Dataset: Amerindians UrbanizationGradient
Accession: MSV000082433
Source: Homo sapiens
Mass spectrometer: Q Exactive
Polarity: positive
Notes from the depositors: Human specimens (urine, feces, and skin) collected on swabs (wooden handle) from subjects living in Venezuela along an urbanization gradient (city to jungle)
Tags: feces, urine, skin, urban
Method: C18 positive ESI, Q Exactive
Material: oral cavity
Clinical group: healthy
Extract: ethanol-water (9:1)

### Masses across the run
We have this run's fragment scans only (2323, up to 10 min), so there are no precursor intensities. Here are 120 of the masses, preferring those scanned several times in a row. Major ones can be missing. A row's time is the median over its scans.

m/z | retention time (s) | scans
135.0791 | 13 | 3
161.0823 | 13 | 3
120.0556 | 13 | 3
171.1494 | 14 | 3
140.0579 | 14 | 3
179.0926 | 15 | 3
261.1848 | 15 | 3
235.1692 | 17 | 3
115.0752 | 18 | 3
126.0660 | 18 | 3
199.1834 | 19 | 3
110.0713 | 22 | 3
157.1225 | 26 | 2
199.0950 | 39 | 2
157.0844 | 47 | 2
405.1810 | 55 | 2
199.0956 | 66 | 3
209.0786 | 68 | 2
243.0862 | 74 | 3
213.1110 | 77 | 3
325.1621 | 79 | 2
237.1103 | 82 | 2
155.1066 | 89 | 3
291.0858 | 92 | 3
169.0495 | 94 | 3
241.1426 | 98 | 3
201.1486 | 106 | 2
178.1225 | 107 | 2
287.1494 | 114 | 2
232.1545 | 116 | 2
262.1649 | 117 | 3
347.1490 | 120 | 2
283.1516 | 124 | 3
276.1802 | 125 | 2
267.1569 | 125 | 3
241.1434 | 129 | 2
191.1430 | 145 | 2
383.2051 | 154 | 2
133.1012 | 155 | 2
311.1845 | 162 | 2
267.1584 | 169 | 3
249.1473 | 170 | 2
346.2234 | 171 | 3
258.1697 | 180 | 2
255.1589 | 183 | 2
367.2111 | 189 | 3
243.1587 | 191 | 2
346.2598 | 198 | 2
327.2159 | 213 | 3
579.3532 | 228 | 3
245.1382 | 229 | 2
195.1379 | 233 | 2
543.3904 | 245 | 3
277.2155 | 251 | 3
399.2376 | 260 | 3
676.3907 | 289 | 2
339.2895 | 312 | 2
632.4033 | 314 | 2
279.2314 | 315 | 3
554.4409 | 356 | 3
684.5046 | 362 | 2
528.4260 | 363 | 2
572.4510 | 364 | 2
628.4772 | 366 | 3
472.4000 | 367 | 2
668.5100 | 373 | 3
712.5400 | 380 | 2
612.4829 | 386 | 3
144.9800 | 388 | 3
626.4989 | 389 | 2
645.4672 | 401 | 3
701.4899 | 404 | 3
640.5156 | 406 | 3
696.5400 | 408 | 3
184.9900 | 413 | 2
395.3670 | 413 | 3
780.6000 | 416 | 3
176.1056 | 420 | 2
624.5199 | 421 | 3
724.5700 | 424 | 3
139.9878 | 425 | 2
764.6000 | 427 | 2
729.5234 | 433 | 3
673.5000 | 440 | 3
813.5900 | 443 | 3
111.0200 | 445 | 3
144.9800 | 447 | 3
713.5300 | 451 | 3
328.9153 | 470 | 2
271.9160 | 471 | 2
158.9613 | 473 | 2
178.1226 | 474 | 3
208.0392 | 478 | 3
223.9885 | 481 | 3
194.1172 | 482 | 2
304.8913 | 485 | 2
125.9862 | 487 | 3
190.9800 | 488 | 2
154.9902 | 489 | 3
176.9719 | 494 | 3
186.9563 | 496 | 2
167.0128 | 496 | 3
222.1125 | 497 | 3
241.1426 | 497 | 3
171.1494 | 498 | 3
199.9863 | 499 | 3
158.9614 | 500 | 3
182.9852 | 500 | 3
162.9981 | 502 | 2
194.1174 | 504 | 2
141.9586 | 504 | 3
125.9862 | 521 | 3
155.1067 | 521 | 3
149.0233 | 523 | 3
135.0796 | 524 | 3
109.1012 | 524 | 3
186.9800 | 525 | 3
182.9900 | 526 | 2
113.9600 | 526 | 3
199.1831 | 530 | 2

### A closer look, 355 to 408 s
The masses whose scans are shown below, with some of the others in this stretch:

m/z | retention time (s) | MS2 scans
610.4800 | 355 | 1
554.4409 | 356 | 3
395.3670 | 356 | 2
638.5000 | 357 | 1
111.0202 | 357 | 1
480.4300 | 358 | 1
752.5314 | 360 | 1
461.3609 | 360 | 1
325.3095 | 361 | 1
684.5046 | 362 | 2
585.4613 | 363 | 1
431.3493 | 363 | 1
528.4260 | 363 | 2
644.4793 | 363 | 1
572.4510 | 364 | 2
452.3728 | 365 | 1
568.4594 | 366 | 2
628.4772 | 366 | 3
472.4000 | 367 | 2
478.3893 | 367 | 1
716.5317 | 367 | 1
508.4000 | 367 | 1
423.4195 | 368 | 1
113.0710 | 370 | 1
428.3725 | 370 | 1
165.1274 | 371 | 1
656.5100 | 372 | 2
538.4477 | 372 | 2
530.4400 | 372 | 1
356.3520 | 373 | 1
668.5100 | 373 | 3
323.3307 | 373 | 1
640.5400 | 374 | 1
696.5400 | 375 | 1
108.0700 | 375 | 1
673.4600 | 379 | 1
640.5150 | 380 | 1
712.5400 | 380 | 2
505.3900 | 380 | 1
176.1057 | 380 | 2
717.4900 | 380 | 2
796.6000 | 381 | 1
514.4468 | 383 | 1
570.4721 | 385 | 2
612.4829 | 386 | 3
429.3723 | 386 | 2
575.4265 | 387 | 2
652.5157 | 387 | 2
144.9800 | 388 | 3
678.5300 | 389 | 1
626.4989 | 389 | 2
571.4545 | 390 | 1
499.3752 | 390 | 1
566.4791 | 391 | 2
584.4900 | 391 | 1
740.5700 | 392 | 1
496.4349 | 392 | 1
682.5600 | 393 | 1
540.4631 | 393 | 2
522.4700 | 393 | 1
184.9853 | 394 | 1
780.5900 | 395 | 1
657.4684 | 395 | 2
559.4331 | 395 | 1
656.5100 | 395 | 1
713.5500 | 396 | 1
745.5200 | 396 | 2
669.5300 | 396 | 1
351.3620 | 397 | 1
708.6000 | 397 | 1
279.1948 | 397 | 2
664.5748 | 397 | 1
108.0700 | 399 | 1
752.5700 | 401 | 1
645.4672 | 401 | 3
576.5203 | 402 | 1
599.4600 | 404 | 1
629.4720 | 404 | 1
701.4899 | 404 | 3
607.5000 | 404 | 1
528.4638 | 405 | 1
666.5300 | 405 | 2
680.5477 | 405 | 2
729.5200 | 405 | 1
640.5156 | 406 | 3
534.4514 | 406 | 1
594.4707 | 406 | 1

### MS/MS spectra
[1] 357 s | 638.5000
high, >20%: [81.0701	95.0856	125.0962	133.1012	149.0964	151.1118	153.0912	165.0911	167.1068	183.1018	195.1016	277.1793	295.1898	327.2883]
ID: Ion formula probably C37H68NO7+.
Fragment ions: 81.0701 = C6H9+; 95.0856 = C7H11+; 151.1118 = C10H15O+; 165.0911 = C10H13O2+; 167.1068 = C10H15O2+; 183.1018 = C10H15O3+; 195.1016 = C11H15O3+; 277.1793 = C17H25O3+; 295.1898 = C17H27O4+; 327.2883 = C20H39O3+

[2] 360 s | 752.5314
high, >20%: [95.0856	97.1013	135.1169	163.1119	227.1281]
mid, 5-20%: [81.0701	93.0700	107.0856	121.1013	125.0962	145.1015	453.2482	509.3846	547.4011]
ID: Ion formula probably C42H74NO10+.
Chance of each structure for C42H70O10 [M+NH4]+: 17-Epi-deoxy(O-8)-salinomycin, CCC(C(=O)O)C1CCC(C)C(C(C)C(O)C(C)C(=O)C(CC)C2OC3(C=CCC4(CCC(C)(C5CCC(O)(CC)C(C)O5)O4)O3)C(C)CC2C)O1, p=21%; CCC(C=O)C1CCC(C)C(C(C)C(O)C(C)C(=O)C(CC)C2OC3(C=CC(O)C4(CCC(C)(C5CCC(O)(CC)C(C)O5)O4)O3)C(C)CC2C)O1, p=10%; CCC(C(=O)O)C1CCC(C)C(C(C)CC(C)C(=O)C(CC)C2OC3(OC4(C=CC3O)CCC(C)(C3CCC(O)(CC)C(C)O3)O4)C(C)CC2C)O1, p=3%; other, p=66%
Fragment ions: 81.0701 = C6H9+; 93.0700 = C7H9+; 95.0856 = C7H11+; 97.1013 = C7H13+; 107.0856 = C8H11+; 135.1169 = C10H15+; 145.1015 = C11H13+; 163.1119 = C11H15O+; 227.1281 = C12H19O4+; 453.2482 = C24H37O8+; 509.3846 = C30H53O6+; 547.4011 = C33H55O6+

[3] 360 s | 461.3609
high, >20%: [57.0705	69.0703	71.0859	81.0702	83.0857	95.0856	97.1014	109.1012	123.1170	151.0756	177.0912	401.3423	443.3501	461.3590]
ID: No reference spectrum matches. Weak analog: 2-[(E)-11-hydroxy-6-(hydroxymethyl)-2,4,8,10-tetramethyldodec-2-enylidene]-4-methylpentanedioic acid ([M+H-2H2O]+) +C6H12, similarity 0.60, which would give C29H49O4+. Candidate ion formulas, none certain: C29H49O4+ 0.77; C24H49N2O6+ 0.15. Under C29H49O4+: peaks explained: 443.3501 C29H47O3+, 401.3423 C27H45O2+, 177.0912 C11H13O2+, 151.0756 C9H11O2+, 123.1170 C9H15+, 109.1012 C8H13+, 97.1014 C7H13+, 95.0856 C7H11+, 83.0857 C6H11+, 81.0702 C6H9+, 71.0859 C5H11+, 69.0703 C5H9+, 57.0705 C4H9+. Neutral losses: H2O to 443.3501.

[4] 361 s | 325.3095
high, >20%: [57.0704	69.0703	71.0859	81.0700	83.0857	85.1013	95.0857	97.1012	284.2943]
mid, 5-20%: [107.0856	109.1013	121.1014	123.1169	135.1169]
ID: Composition C21H41O2+; not identified further. Class: Fatty Acyls.
Fragment ions: 57.0704 = C4H9+; 69.0703 = C5H9+; 71.0859 = C5H11+; 81.0700 = C6H9+; 83.0857 = C6H11+; 85.1013 = C6H13+; 95.0857 = C7H11+; 97.1012 = C7H13+; 107.0856 = C8H11+; 109.1013 = C8H13+; 123.1169 = C9H15+; 135.1169 = C10H15+

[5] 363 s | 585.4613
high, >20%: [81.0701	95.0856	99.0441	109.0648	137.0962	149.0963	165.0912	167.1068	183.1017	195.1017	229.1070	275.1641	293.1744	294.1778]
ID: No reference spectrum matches. Candidate ion formulas, none certain: C36H61N2O4+ 0.34. Fragments with one fitting formula: 95.0856 C7H11+, 81.0701 C6H9+.

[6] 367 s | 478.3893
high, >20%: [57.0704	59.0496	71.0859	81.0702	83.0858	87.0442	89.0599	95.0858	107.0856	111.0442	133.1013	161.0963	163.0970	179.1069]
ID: C29H52NO4+; most likely C29H48O4 as [M+NH4]+. No structure assigned.
Fragment ions: 57.0704 = C4H9+; 59.0496 = C3H7O+; 71.0859 = C5H11+; 81.0702 = C6H9+; 83.0858 = C6H11+; 87.0442 = C4H7O2+; 95.0858 = C7H11+; 107.0856 = C8H11+; 111.0442 = C6H7O2+; 161.0963 = C11H13O+; 163.0970 = C7H15O4+; 179.1069 = C11H15O2+

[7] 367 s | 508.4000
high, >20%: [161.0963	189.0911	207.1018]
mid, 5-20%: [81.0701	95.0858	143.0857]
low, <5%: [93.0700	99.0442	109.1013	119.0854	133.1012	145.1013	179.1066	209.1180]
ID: C30H54NO5+; most likely C30H50O5 as [M+NH4]+. No structure assigned.
Fragment ions: 81.0701 = C6H9+; 95.0858 = C7H11+; 143.0857 = C11H11+; 145.1013 = C11H13+; 161.0963 = C11H13O+; 189.0911 = C12H13O2+; 207.1018 = C12H15O3+

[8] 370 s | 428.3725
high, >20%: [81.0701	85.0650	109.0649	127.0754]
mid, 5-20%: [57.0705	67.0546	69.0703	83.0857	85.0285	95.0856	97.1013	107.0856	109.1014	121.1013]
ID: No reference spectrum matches. Candidate ion formulas, none certain: C25H50NO4+ 0.88. Under C25H50NO4+: fragment formulas: 127.0754 C7H11O2+, 109.1014 C8H13+, 109.0649 C7H9O+, 107.0856 C8H11+, 97.1013 C7H13+, 95.0856 C7H11+, 85.0650 C5H9O+, 85.0285 C4H5O2+, 83.0857 C6H11+, 81.0701 C6H9+, 69.0703 C5H9+, 67.0546 C5H7+, 57.0705 C4H9+.

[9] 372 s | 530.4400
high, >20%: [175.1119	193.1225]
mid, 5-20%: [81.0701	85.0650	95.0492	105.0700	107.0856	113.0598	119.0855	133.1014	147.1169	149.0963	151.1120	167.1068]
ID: C30H60NO6+; most likely C30H56O6 as [M+NH4]+. No structure assigned.
Fragment ions: 81.0701 = C6H9+; 85.0650 = C5H9O+; 95.0492 = C6H7O+; 105.0700 = C8H9+; 107.0856 = C8H11+; 113.0598 = C6H9O2+; 119.0855 = C9H11+; 147.1169 = C11H15+; 151.1120 = C10H15O+; 167.1068 = C10H15O2+; 175.1119 = C12H15O+; 193.1225 = C12H17O2+

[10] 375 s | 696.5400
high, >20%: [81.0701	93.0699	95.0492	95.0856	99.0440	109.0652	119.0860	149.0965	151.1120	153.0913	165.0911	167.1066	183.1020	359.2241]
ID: Ion formula probably C40H74NO8+.
Fragment ions: 81.0701 = C6H9+; 93.0699 = C7H9+; 95.0492 = C6H7O+; 95.0856 = C7H11+; 99.0440 = C5H7O2+; 109.0652 = C7H9O+; 119.0860 = C9H11+; 151.1120 = C10H15O+; 165.0911 = C10H13O2+; 167.1066 = C10H15O2+; 183.1020 = C10H15O3+

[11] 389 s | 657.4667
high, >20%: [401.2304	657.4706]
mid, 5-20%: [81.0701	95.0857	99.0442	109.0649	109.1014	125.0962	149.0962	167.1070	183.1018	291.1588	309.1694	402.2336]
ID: C38H66NaO7+; most likely C38H66O7 as [M+Na]+. No structure assigned.
Fragment ions: 81.0701 = C6H9+; 95.0857 = C7H11+; 99.0442 = C5H7O2+; 109.0649 = C7H9O+; 109.1014 = C8H13+; 167.1070 = C10H15O2+; 183.1018 = C10H15O3+; 291.1588 = C17H23O4+; 309.1694 = C17H25O5+; 401.2304 = C22H34NaO5+; 657.4706 = C38H66NaO7+ (precursor)

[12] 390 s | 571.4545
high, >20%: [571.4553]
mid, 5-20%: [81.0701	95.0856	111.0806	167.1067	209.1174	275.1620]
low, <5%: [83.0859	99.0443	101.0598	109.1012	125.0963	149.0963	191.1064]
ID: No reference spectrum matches. Candidate ion formulas, none certain: C33H63O7+ 0.27. Fragments with one fitting formula: 109.1012 C8H13+, 95.0856 C7H11+, 83.0859 C6H11+, 81.0701 C6H9+.

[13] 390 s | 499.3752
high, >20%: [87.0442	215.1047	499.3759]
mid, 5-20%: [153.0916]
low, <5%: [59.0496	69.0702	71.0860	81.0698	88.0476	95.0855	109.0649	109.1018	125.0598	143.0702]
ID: C30H52NaO4+; most likely C30H52O4 as [M+Na]+. No structure assigned. Another ion of the same compound would help confirm this.
Fragment ions: 59.0496 = C3H7O+; 69.0702 = C5H9+; 71.0860 = C5H11+; 81.0698 = C6H9+; 87.0442 = C4H7O2+; 95.0855 = C7H11+; 109.0649 = C7H9O+; 109.1018 = C8H13+; 125.0598 = C7H9O2+; 143.0702 = C7H11O3+; 215.1047 = C12H16NaO2+; 499.3759 = C30H52NaO4+ (precursor)

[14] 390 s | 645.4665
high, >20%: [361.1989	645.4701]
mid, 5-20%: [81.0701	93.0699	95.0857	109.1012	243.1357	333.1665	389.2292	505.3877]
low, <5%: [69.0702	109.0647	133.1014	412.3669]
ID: Ion formula probably C37H66NaO7+. A better scan would help confirm this.
Fragment ions: 69.0702 = C5H9+; 81.0701 = C6H9+; 93.0699 = C7H9+; 95.0857 = C7H11+; 109.0647 = C7H9O+; 109.1012 = C8H13+; 243.1357 = C14H20NaO2+; 333.1665 = C17H26NaO5+; 361.1989 = C19H30NaO5+; 389.2292 = C21H34NaO5+; 645.4701 = C37H66NaO7+ (precursor)

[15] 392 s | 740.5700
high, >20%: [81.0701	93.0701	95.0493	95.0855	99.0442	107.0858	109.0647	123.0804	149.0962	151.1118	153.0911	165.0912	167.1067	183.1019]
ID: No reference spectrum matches. Candidate ion formulas, none certain: C42H78NO9+ 0.31. Fragments with one fitting formula: 107.0858 C8H11+, 95.0855 C7H11+, 93.0701 C7H9+, 81.0701 C6H9+.

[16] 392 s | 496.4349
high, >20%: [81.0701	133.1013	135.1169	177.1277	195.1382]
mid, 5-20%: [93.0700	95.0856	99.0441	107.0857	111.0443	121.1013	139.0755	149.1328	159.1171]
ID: Ion formula probably C30H58NO4+.
Fragment ions: 81.0701 = C6H9+; 93.0700 = C7H9+; 95.0856 = C7H11+; 99.0441 = C5H7O2+; 107.0857 = C8H11+; 111.0443 = C6H7O2+; 135.1169 = C10H15+; 139.0755 = C8H11O2+; 149.1328 = C11H17+; 159.1171 = C12H15+; 177.1277 = C12H17O+; 195.1382 = C12H19O2+

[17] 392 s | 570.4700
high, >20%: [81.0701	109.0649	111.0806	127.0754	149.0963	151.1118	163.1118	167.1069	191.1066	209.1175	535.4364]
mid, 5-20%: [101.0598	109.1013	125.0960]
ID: C33H64NO6+; most likely C33H60O6 as [M+NH4]+. No structure assigned. Another ion of the same compound would help confirm this.
Fragment ions: 81.0701 = C6H9+; 101.0598 = C5H9O2+; 109.0649 = C7H9O+; 109.1013 = C8H13+; 111.0806 = C7H11O+; 127.0754 = C7H11O2+; 151.1118 = C10H15O+; 163.1118 = C11H15O+; 167.1069 = C10H15O2+; 191.1066 = C12H15O2+; 209.1175 = C12H17O3+; 535.4364 = C33H59O5+ loss of H2O + NH3

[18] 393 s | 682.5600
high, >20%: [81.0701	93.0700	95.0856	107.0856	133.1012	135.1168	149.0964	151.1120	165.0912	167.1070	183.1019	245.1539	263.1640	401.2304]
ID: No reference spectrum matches. No confident formula. Fragments with one fitting formula: 135.1168 C10H15+, 107.0856 C8H11+, 95.0856 C7H11+, 93.0700 C7H9+, 81.0701 C6H9+.

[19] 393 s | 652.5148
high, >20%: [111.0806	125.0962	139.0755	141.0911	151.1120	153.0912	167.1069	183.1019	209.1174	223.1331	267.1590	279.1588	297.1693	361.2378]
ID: C38H70NO7+; most likely C38H66O7 as [M+NH4]+. No structure assigned.
Fragment ions: 111.0806 = C7H11O+; 139.0755 = C8H11O2+; 141.0911 = C8H13O2+; 151.1120 = C10H15O+; 167.1069 = C10H15O2+; 183.1019 = C10H15O3+; 209.1174 = C12H17O3+; 223.1331 = C13H19O3+; 267.1590 = C15H23O4+; 279.1588 = C16H23O4+; 297.1693 = C16H25O5+

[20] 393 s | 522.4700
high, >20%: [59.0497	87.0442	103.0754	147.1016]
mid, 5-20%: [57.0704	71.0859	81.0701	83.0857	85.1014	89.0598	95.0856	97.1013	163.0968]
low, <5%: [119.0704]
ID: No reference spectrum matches. No confident formula. Fragments with one fitting formula: 97.1013 C7H13+, 95.0856 C7H11+, 89.0598 C4H9O2+, 87.0442 C4H7O2+, 85.1014 C6H13+, 83.0857 C6H11+, 81.0701 C6H9+, 71.0859 C5H11+, 59.0497 C3H7O+, 57.0704 C4H9+. Possible markers: 89.0598 (polyethylene glycol unit).

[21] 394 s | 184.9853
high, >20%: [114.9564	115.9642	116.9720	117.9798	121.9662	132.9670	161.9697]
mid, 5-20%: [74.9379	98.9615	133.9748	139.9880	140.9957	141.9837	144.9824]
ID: Likely inorganic or metal-containing ion.

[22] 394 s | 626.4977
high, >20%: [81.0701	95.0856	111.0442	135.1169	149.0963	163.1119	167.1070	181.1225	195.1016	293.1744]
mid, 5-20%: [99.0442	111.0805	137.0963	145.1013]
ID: Ion formula probably C36H68NO7+. A better scan would help confirm this.
Fragment ions: 81.0701 = C6H9+; 95.0856 = C7H11+; 99.0442 = C5H7O2+; 111.0442 = C6H7O2+; 111.0805 = C7H11O+; 135.1169 = C10H15+; 137.0963 = C9H13O+; 145.1013 = C11H13+; 163.1119 = C11H15O+; 167.1070 = C10H15O2+; 181.1225 = C11H17O2+; 195.1016 = C11H15O3+; 293.1744 = C17H25O4+

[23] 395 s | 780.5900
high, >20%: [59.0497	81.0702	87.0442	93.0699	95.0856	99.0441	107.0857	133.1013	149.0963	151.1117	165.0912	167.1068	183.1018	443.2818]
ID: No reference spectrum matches. No confident formula. Fragments with one fitting formula: 107.0857 C8H11+, 95.0856 C7H11+, 93.0699 C7H9+, 87.0442 C4H7O2+, 81.0702 C6H9+, 59.0497 C3H7O+.

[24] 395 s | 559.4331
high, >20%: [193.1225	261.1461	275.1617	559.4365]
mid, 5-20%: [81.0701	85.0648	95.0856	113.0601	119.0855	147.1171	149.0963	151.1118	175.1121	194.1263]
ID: Ion formula probably C33H60NaO5+. A better scan would help confirm this.
Fragment ions: 81.0701 = C6H9+; 85.0648 = C5H9O+; 95.0856 = C7H11+; 113.0601 = C6H9O2+; 119.0855 = C9H11+; 147.1171 = C11H15+; 151.1118 = C10H15O+; 175.1121 = C12H15O+; 193.1225 = C12H17O2+; 261.1461 = C14H22NaO3+; 275.1617 = C15H24NaO3+; 559.4365 = C33H60NaO5+ (precursor)

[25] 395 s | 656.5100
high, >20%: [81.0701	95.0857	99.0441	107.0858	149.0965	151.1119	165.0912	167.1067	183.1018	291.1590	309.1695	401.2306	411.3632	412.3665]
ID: Tentatively Squamostatin-A, CCCCCCC(O)CCCC(O)C1CCC(C(O)CCC(O)C2CCC(CCCCCCCCCC3=CC(C)OC3=O)O2)O1 or a related isomer (C37H66O8, [M+NH4]+). Class: Fatty Acyls.
Fragment ions: 81.0701 = C6H9+; 95.0857 = C7H11+; 99.0441 = C5H7O2+; 107.0858 = C8H11+; 151.1119 = C10H15O+; 165.0912 = C10H13O2+; 167.1067 = C10H15O2+; 183.1018 = C10H15O3+; 291.1590 = C17H23O4+; 309.1695 = C17H25O5+

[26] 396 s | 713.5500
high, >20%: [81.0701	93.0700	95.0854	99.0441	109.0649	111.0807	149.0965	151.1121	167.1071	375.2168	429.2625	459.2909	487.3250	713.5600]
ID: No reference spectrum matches. No confident formula. Fragments with one fitting formula: 151.1121 C10H15O+, 111.0807 C7H11O+, 95.0854 C7H11+, 93.0700 C7H9+, 81.0701 C6H9+.

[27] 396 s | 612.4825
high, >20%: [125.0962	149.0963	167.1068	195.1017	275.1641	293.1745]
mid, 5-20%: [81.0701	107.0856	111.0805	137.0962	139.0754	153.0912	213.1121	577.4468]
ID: Formula C35H62O7 ([M+NH4]+), rings plus double bonds: 5. No structure assigned.
Fragment ions: 81.0701 = C6H9+; 107.0856 = C8H11+; 111.0805 = C7H11O+; 137.0962 = C9H13O+; 139.0754 = C8H11O2+; 167.1068 = C10H15O2+; 195.1017 = C11H15O3+; 213.1121 = C11H17O4+; 275.1641 = C17H23O3+; 293.1745 = C17H25O4+; 577.4468 = C35H61O6+ loss of H2O + NH3

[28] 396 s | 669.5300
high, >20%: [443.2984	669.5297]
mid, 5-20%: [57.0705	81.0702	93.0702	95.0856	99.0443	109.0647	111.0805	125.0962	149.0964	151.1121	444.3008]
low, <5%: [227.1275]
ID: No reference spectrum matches. Candidate ion formulas, none certain: C39H73O8+ 0.77. The first would be C39H72O8 as [M+H]+. Under C39H73O8+: fragments: 443.2984 C24H43O7+, 227.1275 C12H19O4+, 151.1121 C10H15O+, 111.0805 C7H11O+, 109.0647 C7H9O+, 99.0443 C5H7O2+, 95.0856 C7H11+, 93.0702 C7H9+, 81.0702 C6H9+, 57.0705 C4H9+.

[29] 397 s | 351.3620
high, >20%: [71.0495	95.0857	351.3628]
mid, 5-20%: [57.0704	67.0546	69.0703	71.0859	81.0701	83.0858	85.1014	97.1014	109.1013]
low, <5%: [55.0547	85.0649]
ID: Ion formula probably C24H47O+.
Chance of each structure for C24H48O2 [M+H-H2O]+: CCCCCCCCCCCCCCCCCCCCC(=O)CCCO (in silico), p=8%; CCCCCCCCCCCCCCCCCCC(O)CC(=O)CCC (in silico), p=3%; other, p=89%
Fragment ions: 55.0547 = C4H7+; 57.0704 = C4H9+; 67.0546 = C5H7+; 69.0703 = C5H9+; 71.0495 = C4H7O+; 71.0859 = C5H11+; 81.0701 = C6H9+; 83.0858 = C6H11+; 85.0649 = C5H9O+; 85.1014 = C6H13+; 95.0857 = C7H11+; 97.1014 = C7H13+; 109.1013 = C8H13+; 351.3628 = C24H47O+ (precursor)

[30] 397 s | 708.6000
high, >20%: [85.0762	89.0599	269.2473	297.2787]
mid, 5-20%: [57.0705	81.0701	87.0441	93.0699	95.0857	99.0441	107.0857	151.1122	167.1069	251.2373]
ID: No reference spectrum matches. Candidate ion formulas, none certain: C39H82NO9+ 0.21. Fragments with one fitting formula: 151.1122 C10H15O+, 107.0857 C8H11+, 95.0857 C7H11+, 93.0699 C7H9+, 89.0599 C4H9O2+, 87.0441 C4H7O2+, 85.0762 C4H9N2+, 81.0701 C6H9+, 57.0705 C4H9+. Possible markers: 89.0599 (polyethylene glycol unit).

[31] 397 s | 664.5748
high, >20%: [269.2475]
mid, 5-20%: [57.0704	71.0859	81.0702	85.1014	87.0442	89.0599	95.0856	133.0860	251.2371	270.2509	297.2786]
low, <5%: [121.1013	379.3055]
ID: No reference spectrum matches. No confident formula. Fragments with one fitting formula: 95.0856 C7H11+, 89.0599 C4H9O2+, 87.0442 C4H7O2+, 85.1014 C6H13+, 81.0702 C6H9+, 71.0859 C5H11+, 57.0704 C4H9+.

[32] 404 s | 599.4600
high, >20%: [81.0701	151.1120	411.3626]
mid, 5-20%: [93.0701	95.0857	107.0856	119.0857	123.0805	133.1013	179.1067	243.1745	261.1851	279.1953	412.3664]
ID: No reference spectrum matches. No confident formula. Fragments with one fitting formula: 119.0857 C9H11+, 107.0856 C8H11+, 95.0857 C7H11+, 93.0701 C7H9+, 81.0701 C6H9+.

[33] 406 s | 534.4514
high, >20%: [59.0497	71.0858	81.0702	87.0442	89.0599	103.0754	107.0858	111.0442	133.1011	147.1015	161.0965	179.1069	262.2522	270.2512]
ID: Composition C33H60NO4+; not identified further.
Fragment ions: 59.0497 = C3H7O+; 71.0858 = C5H11+; 81.0702 = C6H9+; 87.0442 = C4H7O2+; 103.0754 = C5H11O2+; 107.0858 = C8H11+; 111.0442 = C6H7O2+; 147.1015 = C7H15O3+; 161.0965 = C11H13O+; 179.1069 = C11H15O2+; 262.2522 = C18H32N+

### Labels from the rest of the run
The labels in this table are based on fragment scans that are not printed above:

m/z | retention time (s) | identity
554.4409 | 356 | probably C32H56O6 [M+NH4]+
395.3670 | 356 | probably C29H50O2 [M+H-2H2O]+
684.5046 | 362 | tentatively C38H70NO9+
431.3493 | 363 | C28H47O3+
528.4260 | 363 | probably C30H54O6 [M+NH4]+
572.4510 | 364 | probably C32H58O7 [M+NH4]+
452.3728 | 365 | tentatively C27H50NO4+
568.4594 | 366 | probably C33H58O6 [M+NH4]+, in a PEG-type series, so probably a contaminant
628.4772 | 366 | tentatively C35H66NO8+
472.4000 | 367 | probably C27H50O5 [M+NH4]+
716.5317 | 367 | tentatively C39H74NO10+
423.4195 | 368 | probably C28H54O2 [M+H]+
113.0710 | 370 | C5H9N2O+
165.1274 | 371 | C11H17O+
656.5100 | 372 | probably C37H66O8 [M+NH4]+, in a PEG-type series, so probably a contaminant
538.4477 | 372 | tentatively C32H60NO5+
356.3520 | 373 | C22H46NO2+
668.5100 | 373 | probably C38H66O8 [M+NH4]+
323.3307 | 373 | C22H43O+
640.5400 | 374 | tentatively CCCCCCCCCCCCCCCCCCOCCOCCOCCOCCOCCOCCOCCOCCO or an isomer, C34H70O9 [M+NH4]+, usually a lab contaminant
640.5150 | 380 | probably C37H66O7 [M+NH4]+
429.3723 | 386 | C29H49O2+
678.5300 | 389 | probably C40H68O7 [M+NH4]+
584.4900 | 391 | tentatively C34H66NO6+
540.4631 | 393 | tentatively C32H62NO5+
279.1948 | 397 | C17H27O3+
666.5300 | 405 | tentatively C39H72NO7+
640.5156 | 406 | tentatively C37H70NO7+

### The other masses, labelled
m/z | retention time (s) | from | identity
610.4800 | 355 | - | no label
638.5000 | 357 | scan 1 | tentatively C37H68NO7+
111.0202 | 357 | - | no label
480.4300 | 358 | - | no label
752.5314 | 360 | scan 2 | tentatively C42H74NO10+
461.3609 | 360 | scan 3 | no label
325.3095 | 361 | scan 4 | C21H41O2+
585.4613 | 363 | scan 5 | no label
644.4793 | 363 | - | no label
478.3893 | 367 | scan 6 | probably C29H48O4 [M+NH4]+
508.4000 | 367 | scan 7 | probably C30H50O5 [M+NH4]+
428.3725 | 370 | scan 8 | no label
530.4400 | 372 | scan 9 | probably C30H56O6 [M+NH4]+
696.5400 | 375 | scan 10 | tentatively C40H74NO8+
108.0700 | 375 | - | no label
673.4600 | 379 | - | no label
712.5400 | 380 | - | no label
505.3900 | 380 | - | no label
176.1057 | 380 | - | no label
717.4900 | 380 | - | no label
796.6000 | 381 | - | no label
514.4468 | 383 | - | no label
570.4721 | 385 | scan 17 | probably C33H60O6 [M+NH4]+
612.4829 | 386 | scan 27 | probably C35H62O7 [M+NH4]+, in a PEG-type series, so probably a contaminant
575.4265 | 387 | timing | probably [M+Na]+ of the molecule that gives 570.4721 (C33H60O6)
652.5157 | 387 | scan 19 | probably C38H66O7 [M+NH4]+
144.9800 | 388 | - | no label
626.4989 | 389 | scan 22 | tentatively C36H68NO7+
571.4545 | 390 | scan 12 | no label
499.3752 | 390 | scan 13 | probably C30H52O4 [M+Na]+
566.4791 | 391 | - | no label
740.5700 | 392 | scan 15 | no label
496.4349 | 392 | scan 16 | tentatively C30H58NO4+
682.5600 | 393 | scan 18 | no label
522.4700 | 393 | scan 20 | no label
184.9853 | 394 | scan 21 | probably an inorganic or metal-containing ion
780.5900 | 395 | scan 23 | no label
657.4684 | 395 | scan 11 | probably C38H66O7 [M+Na]+
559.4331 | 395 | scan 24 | tentatively C33H60NaO5+
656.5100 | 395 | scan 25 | tentatively Squamostatin-A or an isomer, C37H66O8 [M+NH4]+, though it lies in a PEG-type series
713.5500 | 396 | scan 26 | no label
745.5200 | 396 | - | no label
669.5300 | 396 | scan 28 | no label
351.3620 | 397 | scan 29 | tentatively C24H47O+
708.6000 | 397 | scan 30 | no label
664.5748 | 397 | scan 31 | no label
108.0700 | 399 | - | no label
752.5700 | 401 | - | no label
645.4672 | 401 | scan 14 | tentatively C37H66NaO7+
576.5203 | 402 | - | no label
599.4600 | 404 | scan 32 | no label
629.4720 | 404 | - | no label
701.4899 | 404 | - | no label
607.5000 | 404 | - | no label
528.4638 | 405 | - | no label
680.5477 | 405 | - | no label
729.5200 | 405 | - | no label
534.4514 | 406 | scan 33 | C33H60NO4+
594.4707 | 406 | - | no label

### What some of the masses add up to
- At 385 s, 2 masses probably come from one molecule, C33H60O6: 570.4721 [M+NH4]+ and 575.4265 [M+Na]+.